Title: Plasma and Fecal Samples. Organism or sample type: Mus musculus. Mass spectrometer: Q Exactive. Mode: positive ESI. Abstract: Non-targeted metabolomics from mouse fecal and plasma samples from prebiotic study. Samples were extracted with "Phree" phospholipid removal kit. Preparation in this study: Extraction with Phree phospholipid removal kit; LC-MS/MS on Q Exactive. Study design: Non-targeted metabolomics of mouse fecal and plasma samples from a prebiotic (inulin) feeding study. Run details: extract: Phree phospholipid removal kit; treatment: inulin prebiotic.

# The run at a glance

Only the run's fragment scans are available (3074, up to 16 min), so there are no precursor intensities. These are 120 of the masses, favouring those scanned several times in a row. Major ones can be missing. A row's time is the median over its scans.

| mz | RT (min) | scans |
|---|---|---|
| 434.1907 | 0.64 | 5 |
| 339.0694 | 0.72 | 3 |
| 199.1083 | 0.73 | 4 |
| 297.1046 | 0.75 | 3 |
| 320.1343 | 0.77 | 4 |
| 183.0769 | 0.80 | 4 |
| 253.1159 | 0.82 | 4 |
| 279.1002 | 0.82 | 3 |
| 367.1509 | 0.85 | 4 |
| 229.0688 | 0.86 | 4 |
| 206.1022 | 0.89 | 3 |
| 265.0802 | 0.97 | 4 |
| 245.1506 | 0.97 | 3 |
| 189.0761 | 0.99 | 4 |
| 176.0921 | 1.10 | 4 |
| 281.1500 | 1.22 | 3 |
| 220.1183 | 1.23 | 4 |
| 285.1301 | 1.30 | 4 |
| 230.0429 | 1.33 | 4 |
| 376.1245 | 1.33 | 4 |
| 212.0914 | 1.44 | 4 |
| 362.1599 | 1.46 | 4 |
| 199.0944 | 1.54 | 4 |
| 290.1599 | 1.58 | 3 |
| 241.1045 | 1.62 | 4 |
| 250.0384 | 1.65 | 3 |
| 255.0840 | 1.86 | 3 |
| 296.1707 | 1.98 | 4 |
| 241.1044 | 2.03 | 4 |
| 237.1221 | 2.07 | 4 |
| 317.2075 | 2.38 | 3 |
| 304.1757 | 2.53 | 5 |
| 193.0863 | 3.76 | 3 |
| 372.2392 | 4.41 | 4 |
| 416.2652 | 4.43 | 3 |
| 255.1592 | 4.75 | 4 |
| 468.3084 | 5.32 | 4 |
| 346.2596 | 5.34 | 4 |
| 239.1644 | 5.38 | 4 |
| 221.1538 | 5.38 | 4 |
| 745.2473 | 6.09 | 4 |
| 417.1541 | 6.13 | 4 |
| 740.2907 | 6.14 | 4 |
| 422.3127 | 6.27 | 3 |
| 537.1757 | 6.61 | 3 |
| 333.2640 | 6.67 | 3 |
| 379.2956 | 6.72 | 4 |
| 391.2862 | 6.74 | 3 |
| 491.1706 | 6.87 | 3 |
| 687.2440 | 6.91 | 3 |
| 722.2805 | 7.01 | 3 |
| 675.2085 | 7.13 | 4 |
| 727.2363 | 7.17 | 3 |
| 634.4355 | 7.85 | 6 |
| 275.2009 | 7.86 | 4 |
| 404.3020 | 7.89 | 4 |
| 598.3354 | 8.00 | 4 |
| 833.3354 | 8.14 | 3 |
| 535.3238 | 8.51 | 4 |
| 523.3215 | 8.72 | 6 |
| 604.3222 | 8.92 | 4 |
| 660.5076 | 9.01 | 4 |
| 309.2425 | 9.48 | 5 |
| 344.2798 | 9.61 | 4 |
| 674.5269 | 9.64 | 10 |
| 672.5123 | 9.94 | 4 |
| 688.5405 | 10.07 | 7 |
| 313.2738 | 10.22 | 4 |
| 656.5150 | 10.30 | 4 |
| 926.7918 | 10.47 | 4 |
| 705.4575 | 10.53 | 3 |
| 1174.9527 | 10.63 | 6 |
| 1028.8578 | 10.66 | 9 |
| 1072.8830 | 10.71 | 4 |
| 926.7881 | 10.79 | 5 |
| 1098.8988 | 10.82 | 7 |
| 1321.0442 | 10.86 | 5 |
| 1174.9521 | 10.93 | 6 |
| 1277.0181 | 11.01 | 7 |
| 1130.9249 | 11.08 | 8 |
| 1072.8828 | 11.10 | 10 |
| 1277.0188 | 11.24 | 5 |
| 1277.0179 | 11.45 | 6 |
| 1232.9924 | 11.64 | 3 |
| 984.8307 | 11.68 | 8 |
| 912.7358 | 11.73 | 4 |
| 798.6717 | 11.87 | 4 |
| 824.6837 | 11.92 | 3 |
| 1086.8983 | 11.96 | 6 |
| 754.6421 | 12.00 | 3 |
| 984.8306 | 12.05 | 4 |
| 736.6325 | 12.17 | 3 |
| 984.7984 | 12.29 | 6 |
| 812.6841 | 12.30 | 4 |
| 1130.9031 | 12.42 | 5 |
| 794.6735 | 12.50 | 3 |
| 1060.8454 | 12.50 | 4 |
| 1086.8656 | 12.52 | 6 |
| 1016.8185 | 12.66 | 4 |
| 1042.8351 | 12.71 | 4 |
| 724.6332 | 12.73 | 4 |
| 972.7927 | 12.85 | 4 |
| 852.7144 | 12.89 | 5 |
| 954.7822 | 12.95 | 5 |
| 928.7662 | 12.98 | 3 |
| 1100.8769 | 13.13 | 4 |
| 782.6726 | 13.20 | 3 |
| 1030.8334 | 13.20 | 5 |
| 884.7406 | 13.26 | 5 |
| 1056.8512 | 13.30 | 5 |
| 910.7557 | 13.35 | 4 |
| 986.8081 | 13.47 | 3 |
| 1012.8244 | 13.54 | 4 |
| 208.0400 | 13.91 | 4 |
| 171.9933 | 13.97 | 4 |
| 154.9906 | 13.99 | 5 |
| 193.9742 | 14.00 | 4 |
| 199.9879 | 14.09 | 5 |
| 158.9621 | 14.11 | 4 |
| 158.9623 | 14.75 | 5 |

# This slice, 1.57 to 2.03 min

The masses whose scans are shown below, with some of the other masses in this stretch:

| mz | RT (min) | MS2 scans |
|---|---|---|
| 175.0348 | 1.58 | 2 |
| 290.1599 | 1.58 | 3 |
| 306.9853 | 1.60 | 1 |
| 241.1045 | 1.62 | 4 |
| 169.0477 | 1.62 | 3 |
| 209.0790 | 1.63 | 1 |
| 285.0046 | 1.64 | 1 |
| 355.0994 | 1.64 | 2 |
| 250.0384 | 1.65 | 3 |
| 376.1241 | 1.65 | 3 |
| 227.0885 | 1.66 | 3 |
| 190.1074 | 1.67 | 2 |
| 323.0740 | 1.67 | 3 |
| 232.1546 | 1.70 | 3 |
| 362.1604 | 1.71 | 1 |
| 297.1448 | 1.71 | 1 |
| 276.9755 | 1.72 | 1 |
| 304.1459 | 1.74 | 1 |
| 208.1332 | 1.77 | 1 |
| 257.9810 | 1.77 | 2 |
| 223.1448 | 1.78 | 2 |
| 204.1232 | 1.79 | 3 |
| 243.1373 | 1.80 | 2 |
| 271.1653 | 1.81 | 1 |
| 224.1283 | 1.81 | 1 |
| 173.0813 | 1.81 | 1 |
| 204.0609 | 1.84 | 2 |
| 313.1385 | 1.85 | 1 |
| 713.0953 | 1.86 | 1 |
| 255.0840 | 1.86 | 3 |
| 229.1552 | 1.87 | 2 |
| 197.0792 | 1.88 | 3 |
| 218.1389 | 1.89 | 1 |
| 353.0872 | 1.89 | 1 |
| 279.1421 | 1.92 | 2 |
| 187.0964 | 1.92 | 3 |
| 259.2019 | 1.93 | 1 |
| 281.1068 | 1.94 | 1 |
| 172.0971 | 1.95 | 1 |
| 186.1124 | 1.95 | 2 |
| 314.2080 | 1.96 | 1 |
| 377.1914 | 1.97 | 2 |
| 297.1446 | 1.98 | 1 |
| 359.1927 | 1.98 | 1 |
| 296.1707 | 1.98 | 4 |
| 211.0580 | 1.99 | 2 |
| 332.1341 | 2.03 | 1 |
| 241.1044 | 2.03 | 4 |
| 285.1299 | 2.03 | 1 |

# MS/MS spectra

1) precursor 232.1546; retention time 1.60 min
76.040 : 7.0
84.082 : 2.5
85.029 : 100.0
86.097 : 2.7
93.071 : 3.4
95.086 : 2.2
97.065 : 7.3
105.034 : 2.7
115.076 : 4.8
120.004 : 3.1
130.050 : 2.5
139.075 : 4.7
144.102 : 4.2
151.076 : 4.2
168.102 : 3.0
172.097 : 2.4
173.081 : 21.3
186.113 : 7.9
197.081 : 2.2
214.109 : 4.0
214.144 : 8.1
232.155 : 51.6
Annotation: [M+H]+ of CAR 4:0, C11H21NO4 (rule-based lipid annotation). Branching and the place of the chain on the backbone are not determined.
Peak assignments: 232.155 precursor; 214.144 C11H20NO3+ (H2O lost); 186.113 C9H16NO3+ (C2H6O lost); 173.081 C8H13O4+ (C3H9N lost); 151.076 C9H11O2+; 144.102 C7H14NO2+ (C4H8O2 lost); 139.075 C8H11O2+; 115.076 C6H11O2+ (C5H11NO2 lost); 97.065 C6H9O+ (C5H13NO3 lost); 85.029 C4H5O2+ (C7H17NO2 lost); 76.040 C2H6NO2+ (C9H16O2 lost)

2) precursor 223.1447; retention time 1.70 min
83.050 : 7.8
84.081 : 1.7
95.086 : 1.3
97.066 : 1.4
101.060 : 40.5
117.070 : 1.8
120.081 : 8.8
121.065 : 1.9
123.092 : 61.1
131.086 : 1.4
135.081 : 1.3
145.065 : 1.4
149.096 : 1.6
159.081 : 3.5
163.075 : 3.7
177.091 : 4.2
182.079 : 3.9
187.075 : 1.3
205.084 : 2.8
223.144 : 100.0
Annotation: Tentative composition C12H19N2O2+. (p = 0.74).
Peak assignments: 223.144 precursor; 177.091 C11H13O2+ (CH6N2 lost); 163.075 C10H11O2+ (C2H8N2 lost); 159.081 C11H11O+; 123.092 C7H11N2+ (C5H8O2 lost); 120.081 C8H10N+ (C4H9NO2 lost); 101.060 C5H9O2+ (C7H10N2 lost); 83.050 C5H7O+ (C7H12N2O lost)

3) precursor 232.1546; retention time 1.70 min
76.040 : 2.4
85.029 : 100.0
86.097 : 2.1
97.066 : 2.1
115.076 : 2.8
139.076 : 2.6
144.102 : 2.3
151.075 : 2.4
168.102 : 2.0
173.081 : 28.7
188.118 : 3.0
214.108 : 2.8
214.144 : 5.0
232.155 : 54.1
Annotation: acylcarnitine; CAR 4:0; C11H21NO4; [M+H]+.
Peak assignments: 232.155 precursor; 214.144 C11H20NO3+ (H2O lost); 173.081 C8H13O4+ (C3H9N lost); 85.029 C4H5O2+ (C7H17NO2 lost)

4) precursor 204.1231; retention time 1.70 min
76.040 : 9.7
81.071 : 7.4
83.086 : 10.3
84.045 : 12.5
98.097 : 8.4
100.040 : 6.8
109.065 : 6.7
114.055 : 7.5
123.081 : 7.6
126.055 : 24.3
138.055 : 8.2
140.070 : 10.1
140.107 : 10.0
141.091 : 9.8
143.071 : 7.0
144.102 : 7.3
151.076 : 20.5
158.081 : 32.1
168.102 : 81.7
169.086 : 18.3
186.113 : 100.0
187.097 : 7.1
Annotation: Composition C9H18NO4+; not identified further. (p = 0.99).
Peak assignments: 187.097 C9H15O4+ (NH3 lost); 186.113 C9H16NO3+ (H2O lost); 169.086 C9H13O3+ (H2O + NH3 lost); 168.102 C9H14NO2+ (2 H2O lost); 158.081 C7H12NO3+ (C2H6O lost); 151.076 C9H11O2+ (2 H2O + NH3 lost); 144.102 C7H14NO2+ (C2H4O2 lost); 143.071 C7H11O3+ (C2H7NO lost); 141.091 C8H13O2+ (CH5NO2 lost); 140.107 C8H14NO+ (CH2O2 + H2O lost); 140.070 C7H10NO2+; 138.055 C7H8NO2+; 126.055 C6H8NO2+; 123.081 C8H11O+; 114.055 C5H8NO2+ (C4H10O2 lost); 109.065 C7H9O+; 100.040 C4H6NO2+ (C5H12O2 lost); 98.097 C6H12N+ (C3H6O4 lost); 84.045 C4H6NO+ (C5H12O3 lost); 83.086 C6H11+ (C3H7NO4 lost); 81.071 C6H9+ (C3H9NO4 lost); 76.040 C2H6NO2+ (C7H12O2 lost)

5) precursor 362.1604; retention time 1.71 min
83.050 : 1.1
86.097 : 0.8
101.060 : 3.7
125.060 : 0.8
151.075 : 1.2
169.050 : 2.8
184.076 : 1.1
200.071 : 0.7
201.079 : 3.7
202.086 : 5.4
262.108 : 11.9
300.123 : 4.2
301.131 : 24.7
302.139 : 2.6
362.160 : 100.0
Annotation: Precursor ion composition C19H24NO6+; no structure assigned.
Peak assignments: 362.160 precursor; 302.139 C17H20NO4+ (C2H4O2 lost); 301.131 C17H19NO4+•; 300.123 C17H18NO4+ (C2H6O2 lost); 262.108 C14H16NO4+ (C5H8O2 lost); 202.086 C12H12NO2+ (C7H12O4 lost); 201.079 C12H11NO2+•; 184.076 C12H10NO+ (C7H14O5 lost); 169.050 C8H9O4+ (C11H15NO2 lost); 151.075 C9H11O2+; 101.060 C5H9O2+; 83.050 C5H7O+

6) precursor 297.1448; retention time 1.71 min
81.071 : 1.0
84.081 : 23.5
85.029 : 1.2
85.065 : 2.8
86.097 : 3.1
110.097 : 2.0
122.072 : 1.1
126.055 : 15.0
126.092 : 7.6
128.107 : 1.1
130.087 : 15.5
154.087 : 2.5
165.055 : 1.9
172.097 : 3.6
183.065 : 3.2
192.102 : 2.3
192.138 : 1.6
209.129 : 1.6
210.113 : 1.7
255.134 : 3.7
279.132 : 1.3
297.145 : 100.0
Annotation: Ion C14H21N2O5+, likely [M+H]+ of C14H20N2O5; structure open. (p = 0.93). Likely class: Carboxylic acids and derivatives.
Candidates, with the chance of each: CC(=O)NC(CCCCn1ccc(=O)c(O)c1C)C(=O)O as [M+H]+ (in silico) (7%); CC(=O)NC(CCCC[n+]1cc(O)cc(CO)c1)C(=O)O as [M]+ (6%); CC(=O)NC(CCCCn1cc(O)c(=O)cc1C)C(=O)O as [M+H]+ (in silico) (5%); none of these (82%)
Peak assignments: 297.145 precursor; 255.134 C12H19N2O4+ (C2H2O lost); 210.113 C11H16NO3+ (C3H5NO2 lost); 209.129 C11H17N2O2+ (C3H4O3 lost); 192.138 C12H18NO+ (C2H3NO4 lost); 192.102 C11H14NO2+ (C3H7NO3 lost); 183.065 C9H11O4+ (C5H10N2O lost); 172.097 C8H14NO3+ (C6H7NO2 lost); 165.055 C9H9O3+ (C5H12N2O2 lost); 154.087 C8H12NO2+ (C6H9NO3 lost); 130.087 C6H12NO2+ (C8H9NO3 lost); 128.107 C7H14NO+ (C7H7NO4 lost); 126.092 C7H12NO+ (C7H9NO4 lost); 126.055 C6H8NO2+ (C8H13NO3 lost); 110.097 C7H12N+ (C7H9NO5 lost); 86.097 C5H12N+; 85.065 C5H9O+; 85.029 C4H5O2+; 84.081 C5H10N+; 81.071 C6H9+

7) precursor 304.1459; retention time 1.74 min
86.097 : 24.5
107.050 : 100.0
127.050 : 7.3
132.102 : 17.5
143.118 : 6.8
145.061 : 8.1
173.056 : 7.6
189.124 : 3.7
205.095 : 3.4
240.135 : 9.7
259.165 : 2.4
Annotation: Low-mass fragments fit 145.061 C5H9N2O3+, 143.118 C7H15N2O+, 127.050 C5H7N2O2+, 107.050 C7H7O+, 86.097 C5H12N+. Formula: undetermined. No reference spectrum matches.

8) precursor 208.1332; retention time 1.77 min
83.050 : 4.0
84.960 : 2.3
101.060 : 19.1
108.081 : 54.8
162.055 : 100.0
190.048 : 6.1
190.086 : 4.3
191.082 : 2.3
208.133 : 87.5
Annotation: Tentative composition C12H18NO2+. The call may need more than this one scan.

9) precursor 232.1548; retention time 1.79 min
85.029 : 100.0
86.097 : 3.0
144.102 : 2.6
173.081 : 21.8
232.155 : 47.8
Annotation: [M+H]+ of CAR 4:0, C11H21NO4 (rule-based lipid annotation).
Peak assignments: 232.155 precursor; 173.081 C8H13O4+ (C3H9N lost); 85.029 C4H5O2+ (C7H17NO2 lost)

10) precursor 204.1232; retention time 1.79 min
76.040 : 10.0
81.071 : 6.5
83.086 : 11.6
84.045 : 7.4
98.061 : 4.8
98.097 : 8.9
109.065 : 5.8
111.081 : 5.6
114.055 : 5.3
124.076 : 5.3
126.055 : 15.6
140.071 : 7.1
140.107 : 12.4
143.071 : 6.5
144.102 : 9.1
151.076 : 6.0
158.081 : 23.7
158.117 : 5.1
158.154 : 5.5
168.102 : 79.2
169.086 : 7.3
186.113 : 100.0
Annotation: Composition C9H18NO4+; not identified further. (p = 0.99).
Peak assignments: 186.113 C9H16NO3+ (H2O lost); 169.086 C9H13O3+ (H2O + NH3 lost); 168.102 C9H14NO2+ (2 H2O lost); 158.117 C8H16NO2+ (CH2O2 lost); 158.081 C7H12NO3+ (C2H6O lost); 151.076 C9H11O2+ (2 H2O + NH3 lost); 144.102 C7H14NO2+ (C2H4O2 lost); 143.071 C7H11O3+ (C2H7NO lost); 140.107 C8H14NO+ (CH2O2 + H2O lost); 140.071 C7H10NO2+; 126.055 C6H8NO2+; 124.076 C7H10NO+; 114.055 C5H8NO2+ (C4H10O2 lost); 111.081 C7H11O+ (C2H7NO3 lost); 109.065 C7H9O+; 98.097 C6H12N+ (C3H6O4 lost); 98.061 C5H8NO+ (C4H10O3 lost); 84.045 C4H6NO+ (C5H12O3 lost); 83.086 C6H11+ (C3H7NO4 lost); 81.071 C6H9+ (C3H9NO4 lost); 76.040 C2H6NO2+ (C7H12O2 lost)

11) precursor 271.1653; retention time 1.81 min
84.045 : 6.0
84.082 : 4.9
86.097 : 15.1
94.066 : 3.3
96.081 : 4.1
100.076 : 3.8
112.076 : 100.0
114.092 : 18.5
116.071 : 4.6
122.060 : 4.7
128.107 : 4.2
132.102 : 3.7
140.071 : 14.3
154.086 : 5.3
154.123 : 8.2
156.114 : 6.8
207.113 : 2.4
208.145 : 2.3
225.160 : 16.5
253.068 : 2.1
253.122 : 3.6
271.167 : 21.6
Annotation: Ion C13H23N2O4+, likely [M+H]+ of C13H22N2O4; structure open. (p = 0.93). Likely class: Carboxylic acids and derivatives.
Peak assignments: 271.167 precursor; 225.160 C12H21N2O2+ (CH2O2 lost); 154.123 C9H16NO+ (C4H7NO3 lost); 154.086 C8H12NO2+ (C5H11NO2 lost); 140.071 C7H10NO2+ (C6H13NO2 lost); 128.107 C7H14NO+ (C6H9NO3 lost); 122.060 C7H8NO+ (C6H15NO3 lost); 116.071 C5H10NO2+ (C8H13NO2 lost); 114.092 C6H12NO+ (C7H11NO3 lost); 112.076 C6H10NO+ (C7H13NO3 lost); 96.081 C6H10N+ (C7H13NO4 lost); 86.097 C5H12N+ (C8H11NO4 lost); 84.082 C5H10N+ (C8H13NO4 lost); 84.045 C4H6NO+ (C9H17NO3 lost)

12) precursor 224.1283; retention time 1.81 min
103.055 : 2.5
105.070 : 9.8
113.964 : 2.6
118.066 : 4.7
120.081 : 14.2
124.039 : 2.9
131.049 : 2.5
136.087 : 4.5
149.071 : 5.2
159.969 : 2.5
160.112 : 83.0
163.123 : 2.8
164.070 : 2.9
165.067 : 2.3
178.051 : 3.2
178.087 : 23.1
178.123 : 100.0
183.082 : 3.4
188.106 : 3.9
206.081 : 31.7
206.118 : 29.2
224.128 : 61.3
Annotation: Composition C12H18NO3+; not identified further. (p = 1.00). Likely class: Carboxylic acids and derivatives.
Peak assignments: 224.128 precursor; 206.118 C12H16NO2+ (H2O lost); 178.123 C11H16NO+ (CH2O2 lost); 178.087 C10H12NO2+ (C2H6O lost); 160.112 C11H14N+ (CH2O2 + H2O lost); 120.081 C8H10N+ (C4H8O3 lost); 118.066 C8H8N+ (C4H10O3 lost); 105.070 C8H9+ (C4H9NO3 lost)

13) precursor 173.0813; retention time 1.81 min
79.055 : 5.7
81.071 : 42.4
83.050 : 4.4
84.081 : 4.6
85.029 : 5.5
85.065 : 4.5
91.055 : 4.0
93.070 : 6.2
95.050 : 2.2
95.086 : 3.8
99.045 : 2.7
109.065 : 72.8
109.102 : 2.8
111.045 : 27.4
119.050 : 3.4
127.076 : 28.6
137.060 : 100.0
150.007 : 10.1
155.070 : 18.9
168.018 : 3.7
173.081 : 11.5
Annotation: Composition C8H13O4+; not identified further. May be an in-source fragment. (p = 1.00).
Peak assignments: 173.081 precursor; 155.070 C8H11O3+ (H2O lost); 137.060 C8H9O2+ (2 H2O lost); 127.076 C7H11O2+ (CH2O2 lost); 111.045 C6H7O2+ (C2H6O2 lost); 109.065 C7H9O+ (CH2O2 + H2O lost); 93.070 C7H9+ (CH4O4 lost); 91.055 C7H7+; 85.065 C5H9O+ (C3H4O3 lost); 85.029 C4H5O2+ (C4H8O2 lost); 83.050 C5H7O+ (C3H6O3 lost); 81.071 C6H9+ (C2H4O4 lost); 79.055 C6H7+ (C2H6O4 lost)

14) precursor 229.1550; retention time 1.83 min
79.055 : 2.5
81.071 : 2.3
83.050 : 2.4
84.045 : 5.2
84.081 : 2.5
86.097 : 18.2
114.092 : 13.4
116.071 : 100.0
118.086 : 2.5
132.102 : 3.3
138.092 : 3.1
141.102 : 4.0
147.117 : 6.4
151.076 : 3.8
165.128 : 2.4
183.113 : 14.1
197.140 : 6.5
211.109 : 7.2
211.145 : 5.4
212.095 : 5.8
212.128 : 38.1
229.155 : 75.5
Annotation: Ion C11H21N2O3+, likely [M+H]+ of C11H20N2O3; structure open. (p = 0.98). Likely class: Carboxylic acids and derivatives.
Candidates for C11H20N2O3 [M+H]+, with the chance of each: 1-(6-aminohexanoyl)pyrrolidine-2-carboxylic acid, NCCCCCC(=O)N1CCCC1C(=O)O (in silico) (22%); none of these (78%)
Peak assignments: 229.155 precursor; 212.128 C11H18NO3+ (NH3 lost); 211.145 C11H19N2O2+ (H2O lost); 183.113 C9H15N2O2+ (C2H6O lost); 141.102 C7H13N2O+ (C4H8O2 lost); 116.071 C5H10NO2+ (C6H11NO lost); 114.092 C6H12NO+ (C5H9NO2 lost); 86.097 C5H12N+ (C6H9NO3 lost); 84.045 C4H6NO+ (C7H15NO2 lost)

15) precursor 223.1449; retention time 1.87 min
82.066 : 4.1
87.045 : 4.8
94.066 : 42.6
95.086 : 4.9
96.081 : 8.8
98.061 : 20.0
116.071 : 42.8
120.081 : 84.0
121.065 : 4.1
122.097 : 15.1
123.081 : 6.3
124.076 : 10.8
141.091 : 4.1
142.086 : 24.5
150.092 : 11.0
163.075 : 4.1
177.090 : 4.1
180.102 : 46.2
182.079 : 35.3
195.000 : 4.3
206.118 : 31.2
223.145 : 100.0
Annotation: Composition C12H19N2O2+; not identified further. (p = 0.99).
Peak assignments: 223.145 precursor; 206.118 C12H16NO2+ (NH3 lost); 180.102 C10H14NO2+ (C2H5N lost); 163.075 C10H11O2+ (C2H8N2 lost); 150.092 C9H12NO+ (C3H7NO lost); 142.086 C7H12NO2+ (C5H7N lost); 141.091 C8H13O2+ (C4H6N2 lost); 124.076 C7H10NO+ (C5H9NO lost); 123.081 C8H11O+ (C4H8N2O lost); 122.097 C8H12N+ (C4H7NO2 lost); 121.065 C8H9O+ (C4H10N2O lost); 120.081 C8H10N+ (C4H9NO2 lost); 116.071 C5H10NO2+ (C7H9N lost); 98.061 C5H8NO+ (C7H11NO lost); 96.081 C6H10N+ (C6H9NO2 lost); 95.086 C7H11+ (C5H8N2O2 lost); 94.066 C6H8N+ (C6H11NO2 lost); 87.045 C4H7O2+ (C8H12N2 lost); 82.066 C5H8N+ (C7H11NO2 lost)

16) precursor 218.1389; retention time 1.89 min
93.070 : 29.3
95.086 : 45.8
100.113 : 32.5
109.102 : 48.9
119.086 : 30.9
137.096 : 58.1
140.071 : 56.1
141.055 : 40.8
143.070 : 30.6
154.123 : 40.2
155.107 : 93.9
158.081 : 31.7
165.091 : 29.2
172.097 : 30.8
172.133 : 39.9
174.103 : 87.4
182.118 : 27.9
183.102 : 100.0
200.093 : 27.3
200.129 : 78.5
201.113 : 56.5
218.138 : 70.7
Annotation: Composition C10H20NO4+; not identified further. (p = 0.99).
Peak assignments: 218.138 precursor; 201.113 C10H17O4+ (NH3 lost); 200.129 C10H18NO3+ (H2O lost); 183.102 C10H15O3+ (H2O + NH3 lost); 182.118 C10H16NO2+ (2 H2O lost); 172.133 C9H18NO2+ (CH2O2 lost); 172.097 C8H14NO3+ (C2H6O lost); 165.091 C10H13O2+ (2 H2O + NH3 lost); 158.081 C7H12NO3+ (C3H8O lost); 155.107 C9H15O2+ (CH5NO2 lost); 154.123 C9H16NO+ (CH2O2 + H2O lost); 143.070 C7H11O3+ (C3H9NO lost); 141.055 C7H9O3+; 140.071 C7H10NO2+; 137.096 C9H13O+; 119.086 C9H11+; 109.102 C8H13+ (C2H7NO4 lost); 100.113 C6H14N+ (C4H6O4 lost); 95.086 C7H11+ (C3H9NO4 lost); 93.070 C7H9+

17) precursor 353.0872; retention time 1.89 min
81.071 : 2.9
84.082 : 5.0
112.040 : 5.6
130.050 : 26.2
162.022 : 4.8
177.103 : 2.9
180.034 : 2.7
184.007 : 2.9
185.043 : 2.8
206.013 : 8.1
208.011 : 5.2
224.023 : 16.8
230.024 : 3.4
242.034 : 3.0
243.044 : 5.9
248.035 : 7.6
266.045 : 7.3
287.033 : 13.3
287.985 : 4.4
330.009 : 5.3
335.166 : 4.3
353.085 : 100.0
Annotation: Low-mass fragments fit 130.050 C5H8NO3+, 112.040 C5H6NO2+, 84.082 C5H10N+, 81.071 C6H9+. Formula: undetermined. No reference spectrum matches.

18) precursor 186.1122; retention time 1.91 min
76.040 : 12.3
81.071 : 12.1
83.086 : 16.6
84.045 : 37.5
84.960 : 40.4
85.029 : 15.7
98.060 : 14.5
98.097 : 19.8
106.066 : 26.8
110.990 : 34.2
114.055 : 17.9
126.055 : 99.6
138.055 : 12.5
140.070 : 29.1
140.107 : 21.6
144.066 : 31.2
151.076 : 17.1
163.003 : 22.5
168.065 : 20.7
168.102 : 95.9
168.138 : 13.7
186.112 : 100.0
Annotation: Ion C9H16NO3+, likely [M+H]+ of C9H15NO3; structure open. (p = 0.82).
Candidates for C9H15NO3 [M+H]+, with the chance of each: N-[(3E)-hept-3-enoyl]glycine, CCCC=CCC(=O)NCC(=O)O (15%); none of these (85%)
Peak assignments: 186.112 precursor; 168.102 C9H14NO2+ (H2O lost); 151.076 C9H11O2+ (H2O + NH3 lost); 144.066 C6H10NO3+ (C3H6 lost); 140.107 C8H14NO+ (CH2O2 lost); 140.070 C7H10NO2+ (C2H6O lost); 138.055 C7H8NO2+; 126.055 C6H8NO2+ (C3H8O lost); 114.055 C5H8NO2+ (C4H8O lost); 106.066 C7H8N+; 98.097 C6H12N+ (C3H4O3 lost); 98.060 C5H8NO+ (C4H8O2 lost); 85.029 C4H5O2+ (C5H11NO lost); 84.045 C4H6NO+ (C5H10O2 lost); 83.086 C6H11+ (C3H5NO3 lost); 81.071 C6H9+ (C3H7NO3 lost); 76.040 C2H6NO2+ (C7H10O lost)

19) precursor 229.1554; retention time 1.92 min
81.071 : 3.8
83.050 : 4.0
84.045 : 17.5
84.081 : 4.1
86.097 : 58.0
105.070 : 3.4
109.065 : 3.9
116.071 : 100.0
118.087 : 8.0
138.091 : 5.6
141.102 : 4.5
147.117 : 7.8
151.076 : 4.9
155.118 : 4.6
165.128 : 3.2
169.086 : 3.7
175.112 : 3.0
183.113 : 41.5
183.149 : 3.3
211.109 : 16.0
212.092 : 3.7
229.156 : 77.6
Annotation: Ion C11H21N2O3+, likely [M+H]+ of C11H20N2O3; structure open. (p = 0.84). Likely class: Carboxylic acids and derivatives.
Peak assignments: 229.156 precursor; 183.113 C9H15N2O2+ (C2H6O lost); 155.118 C8H15N2O+ (C3H6O2 lost); 151.076 C9H11O2+; 141.102 C7H13N2O+ (C4H8O2 lost); 138.091 C8H12NO+ (C3H9NO2 lost); 118.087 C5H12NO2+ (C6H9NO lost); 116.071 C5H10NO2+ (C6H11NO lost); 86.097 C5H12N+ (C6H9NO3 lost); 84.081 C5H10N+ (C6H11NO3 lost); 84.045 C4H6NO+ (C7H15NO2 lost)

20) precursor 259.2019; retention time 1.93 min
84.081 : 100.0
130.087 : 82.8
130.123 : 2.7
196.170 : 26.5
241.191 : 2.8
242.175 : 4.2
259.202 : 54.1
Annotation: Ion C13H27N2O3+, likely [M+H]+ of C13H26N2O3; structure open. (p = 0.98). Likely class: Carboxylic acids and derivatives.
Peak assignments: 259.202 precursor; 242.175 C13H24NO3+ (NH3 lost); 196.170 C12H22NO+ (CH5NO2 lost); 130.087 C6H12NO2+ (C7H15NO lost); 84.081 C5H10N+ (C8H17NO3 lost)

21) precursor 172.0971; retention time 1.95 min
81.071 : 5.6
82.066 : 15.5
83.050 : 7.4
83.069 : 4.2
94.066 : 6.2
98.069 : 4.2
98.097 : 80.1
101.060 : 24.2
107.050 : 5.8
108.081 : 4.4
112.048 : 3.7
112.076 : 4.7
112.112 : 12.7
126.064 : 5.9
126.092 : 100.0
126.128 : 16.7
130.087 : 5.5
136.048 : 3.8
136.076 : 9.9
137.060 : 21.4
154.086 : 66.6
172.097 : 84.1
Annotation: Composition C8H14NO3+; not identified further. (p = 0.99).
Peak assignments: 172.097 precursor; 154.086 C8H12NO2+ (H2O lost); 137.060 C8H9O2+ (H2O + NH3 lost); 136.076 C8H10NO+ (2 H2O lost); 130.087 C6H12NO2+ (C2H2O lost); 126.092 C7H12NO+ (CH2O2 lost); 112.076 C6H10NO+ (C2H4O2 lost); 108.081 C7H10N+ (CH2O2 + H2O lost); 107.050 C7H7O+; 101.060 C5H9O2+ (C3H5NO lost); 98.097 C6H12N+ (C2H2O3 lost); 94.066 C6H8N+ (C2H6O3 lost); 83.050 C5H7O+ (C3H7NO2 lost); 82.066 C5H8N+ (C3H6O3 lost); 81.071 C6H9+ (C2H5NO3 lost)

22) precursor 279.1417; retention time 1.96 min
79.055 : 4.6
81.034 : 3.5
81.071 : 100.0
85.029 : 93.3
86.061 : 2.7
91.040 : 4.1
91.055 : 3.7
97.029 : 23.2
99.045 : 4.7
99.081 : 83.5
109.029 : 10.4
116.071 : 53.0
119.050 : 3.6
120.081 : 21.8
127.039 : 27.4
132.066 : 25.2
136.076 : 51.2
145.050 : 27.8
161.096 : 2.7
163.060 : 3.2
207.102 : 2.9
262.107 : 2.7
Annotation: Low-mass fragments fit 136.076 C8H10NO+, 132.066 C5H10NO3+, 120.081 C8H10N+, 116.071 C5H10NO2+, 109.029 C6H5O2+, 99.081 C6H11O+, 97.029 C5H5O2+, 85.029 C4H5O2+, 81.071 C6H9+. Formula: undetermined. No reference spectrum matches.

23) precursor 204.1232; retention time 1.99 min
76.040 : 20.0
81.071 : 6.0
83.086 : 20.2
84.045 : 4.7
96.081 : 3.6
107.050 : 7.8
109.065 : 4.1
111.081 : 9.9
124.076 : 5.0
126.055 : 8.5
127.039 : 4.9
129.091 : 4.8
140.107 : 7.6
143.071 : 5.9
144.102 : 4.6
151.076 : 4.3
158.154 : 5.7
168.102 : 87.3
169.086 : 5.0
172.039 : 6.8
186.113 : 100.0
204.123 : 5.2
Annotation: Composition C9H18NO4+; not identified further. (p = 0.99).
Peak assignments: 204.123 precursor; 186.113 C9H16NO3+ (H2O lost); 169.086 C9H13O3+ (H2O + NH3 lost); 168.102 C9H14NO2+ (2 H2O lost); 151.076 C9H11O2+ (2 H2O + NH3 lost); 144.102 C7H14NO2+ (C2H4O2 lost); 143.071 C7H11O3+ (C2H7NO lost); 140.107 C8H14NO+ (CH2O2 + H2O lost); 129.091 C7H13O2+ (C2H5NO2 lost); 127.039 C6H7O3+; 126.055 C6H8NO2+; 124.076 C7H10NO+; 111.081 C7H11O+ (C2H7NO3 lost); 109.065 C7H9O+; 107.050 C7H7O+; 84.045 C4H6NO+ (C5H12O3 lost); 83.086 C6H11+ (C3H7NO4 lost); 81.071 C6H9+ (C3H9NO4 lost); 76.040 C2H6NO2+ (C7H12O2 lost)

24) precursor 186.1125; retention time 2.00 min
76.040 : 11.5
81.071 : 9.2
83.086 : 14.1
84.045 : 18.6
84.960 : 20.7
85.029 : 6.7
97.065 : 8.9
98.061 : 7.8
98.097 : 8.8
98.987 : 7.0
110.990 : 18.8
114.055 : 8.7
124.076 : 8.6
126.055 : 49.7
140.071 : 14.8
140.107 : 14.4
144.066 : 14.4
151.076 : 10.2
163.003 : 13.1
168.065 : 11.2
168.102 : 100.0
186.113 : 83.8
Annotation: Composition C9H16NO3+; not identified further. (p = 0.99).
Peak assignments: 186.113 precursor; 168.102 C9H14NO2+ (H2O lost); 151.076 C9H11O2+ (H2O + NH3 lost); 144.066 C6H10NO3+ (C3H6 lost); 140.107 C8H14NO+ (CH2O2 lost); 140.071 C7H10NO2+ (C2H6O lost); 126.055 C6H8NO2+ (C3H8O lost); 124.076 C7H10NO+ (C2H6O2 lost); 114.055 C5H8NO2+ (C4H8O lost); 98.097 C6H12N+ (C3H4O3 lost); 98.061 C5H8NO+ (C4H8O2 lost); 97.065 C6H9O+ (C3H7NO2 lost); 85.029 C4H5O2+ (C5H11NO lost); 84.045 C4H6NO+ (C5H10O2 lost); 83.086 C6H11+ (C3H5NO3 lost); 81.071 C6H9+ (C3H7NO3 lost); 76.040 C2H6NO2+ (C7H10O lost)

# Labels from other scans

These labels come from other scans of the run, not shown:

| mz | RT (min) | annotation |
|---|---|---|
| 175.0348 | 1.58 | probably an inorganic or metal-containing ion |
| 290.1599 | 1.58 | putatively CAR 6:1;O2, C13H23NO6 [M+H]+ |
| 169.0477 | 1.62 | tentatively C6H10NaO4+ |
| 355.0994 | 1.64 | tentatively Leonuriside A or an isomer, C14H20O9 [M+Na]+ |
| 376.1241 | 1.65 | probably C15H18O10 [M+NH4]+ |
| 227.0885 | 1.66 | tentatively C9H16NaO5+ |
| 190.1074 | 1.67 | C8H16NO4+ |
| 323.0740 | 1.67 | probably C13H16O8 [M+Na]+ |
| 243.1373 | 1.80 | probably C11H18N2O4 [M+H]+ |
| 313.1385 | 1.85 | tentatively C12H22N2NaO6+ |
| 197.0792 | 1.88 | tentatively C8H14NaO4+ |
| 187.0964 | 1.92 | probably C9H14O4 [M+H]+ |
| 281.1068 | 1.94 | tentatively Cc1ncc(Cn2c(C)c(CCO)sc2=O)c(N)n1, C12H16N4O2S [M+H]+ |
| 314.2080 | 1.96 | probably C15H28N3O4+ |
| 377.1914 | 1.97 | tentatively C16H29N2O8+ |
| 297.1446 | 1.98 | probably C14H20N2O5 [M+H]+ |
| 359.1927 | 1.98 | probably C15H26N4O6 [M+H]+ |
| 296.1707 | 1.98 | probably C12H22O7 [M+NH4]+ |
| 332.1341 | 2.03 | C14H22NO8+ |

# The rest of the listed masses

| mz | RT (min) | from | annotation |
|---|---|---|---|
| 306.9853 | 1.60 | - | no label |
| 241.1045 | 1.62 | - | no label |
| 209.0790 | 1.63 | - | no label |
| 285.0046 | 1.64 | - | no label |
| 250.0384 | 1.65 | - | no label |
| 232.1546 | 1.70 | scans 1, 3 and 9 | CAR 4:0, C11H21NO4 [M+H]+ |
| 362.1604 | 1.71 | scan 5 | C19H24NO6+ |
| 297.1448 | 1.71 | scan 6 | probably C14H20N2O5 [M+H]+ |
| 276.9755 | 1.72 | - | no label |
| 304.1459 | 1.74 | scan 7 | no label |
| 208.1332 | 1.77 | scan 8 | tentatively C12H18NO2+ |
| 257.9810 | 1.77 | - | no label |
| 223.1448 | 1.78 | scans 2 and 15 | tentatively C12H19N2O2+ |
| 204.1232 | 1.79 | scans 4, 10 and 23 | C9H18NO4+ |
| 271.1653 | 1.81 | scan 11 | probably C13H22N2O4 [M+H]+ |
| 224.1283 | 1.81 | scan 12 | C12H18NO3+ |
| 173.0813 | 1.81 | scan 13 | C8H13O4+ |
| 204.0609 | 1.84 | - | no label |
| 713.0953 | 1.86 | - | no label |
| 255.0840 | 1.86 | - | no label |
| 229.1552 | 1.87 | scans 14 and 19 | probably C11H20N2O3 [M+H]+ |
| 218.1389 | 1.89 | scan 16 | C10H20NO4+ |
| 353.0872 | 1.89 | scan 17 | no label |
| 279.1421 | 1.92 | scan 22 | no label |
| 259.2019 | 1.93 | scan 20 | probably C13H26N2O3 [M+H]+ |
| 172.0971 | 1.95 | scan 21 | C8H14NO3+ |
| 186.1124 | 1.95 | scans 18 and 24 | probably C9H15NO3 [M+H]+ |
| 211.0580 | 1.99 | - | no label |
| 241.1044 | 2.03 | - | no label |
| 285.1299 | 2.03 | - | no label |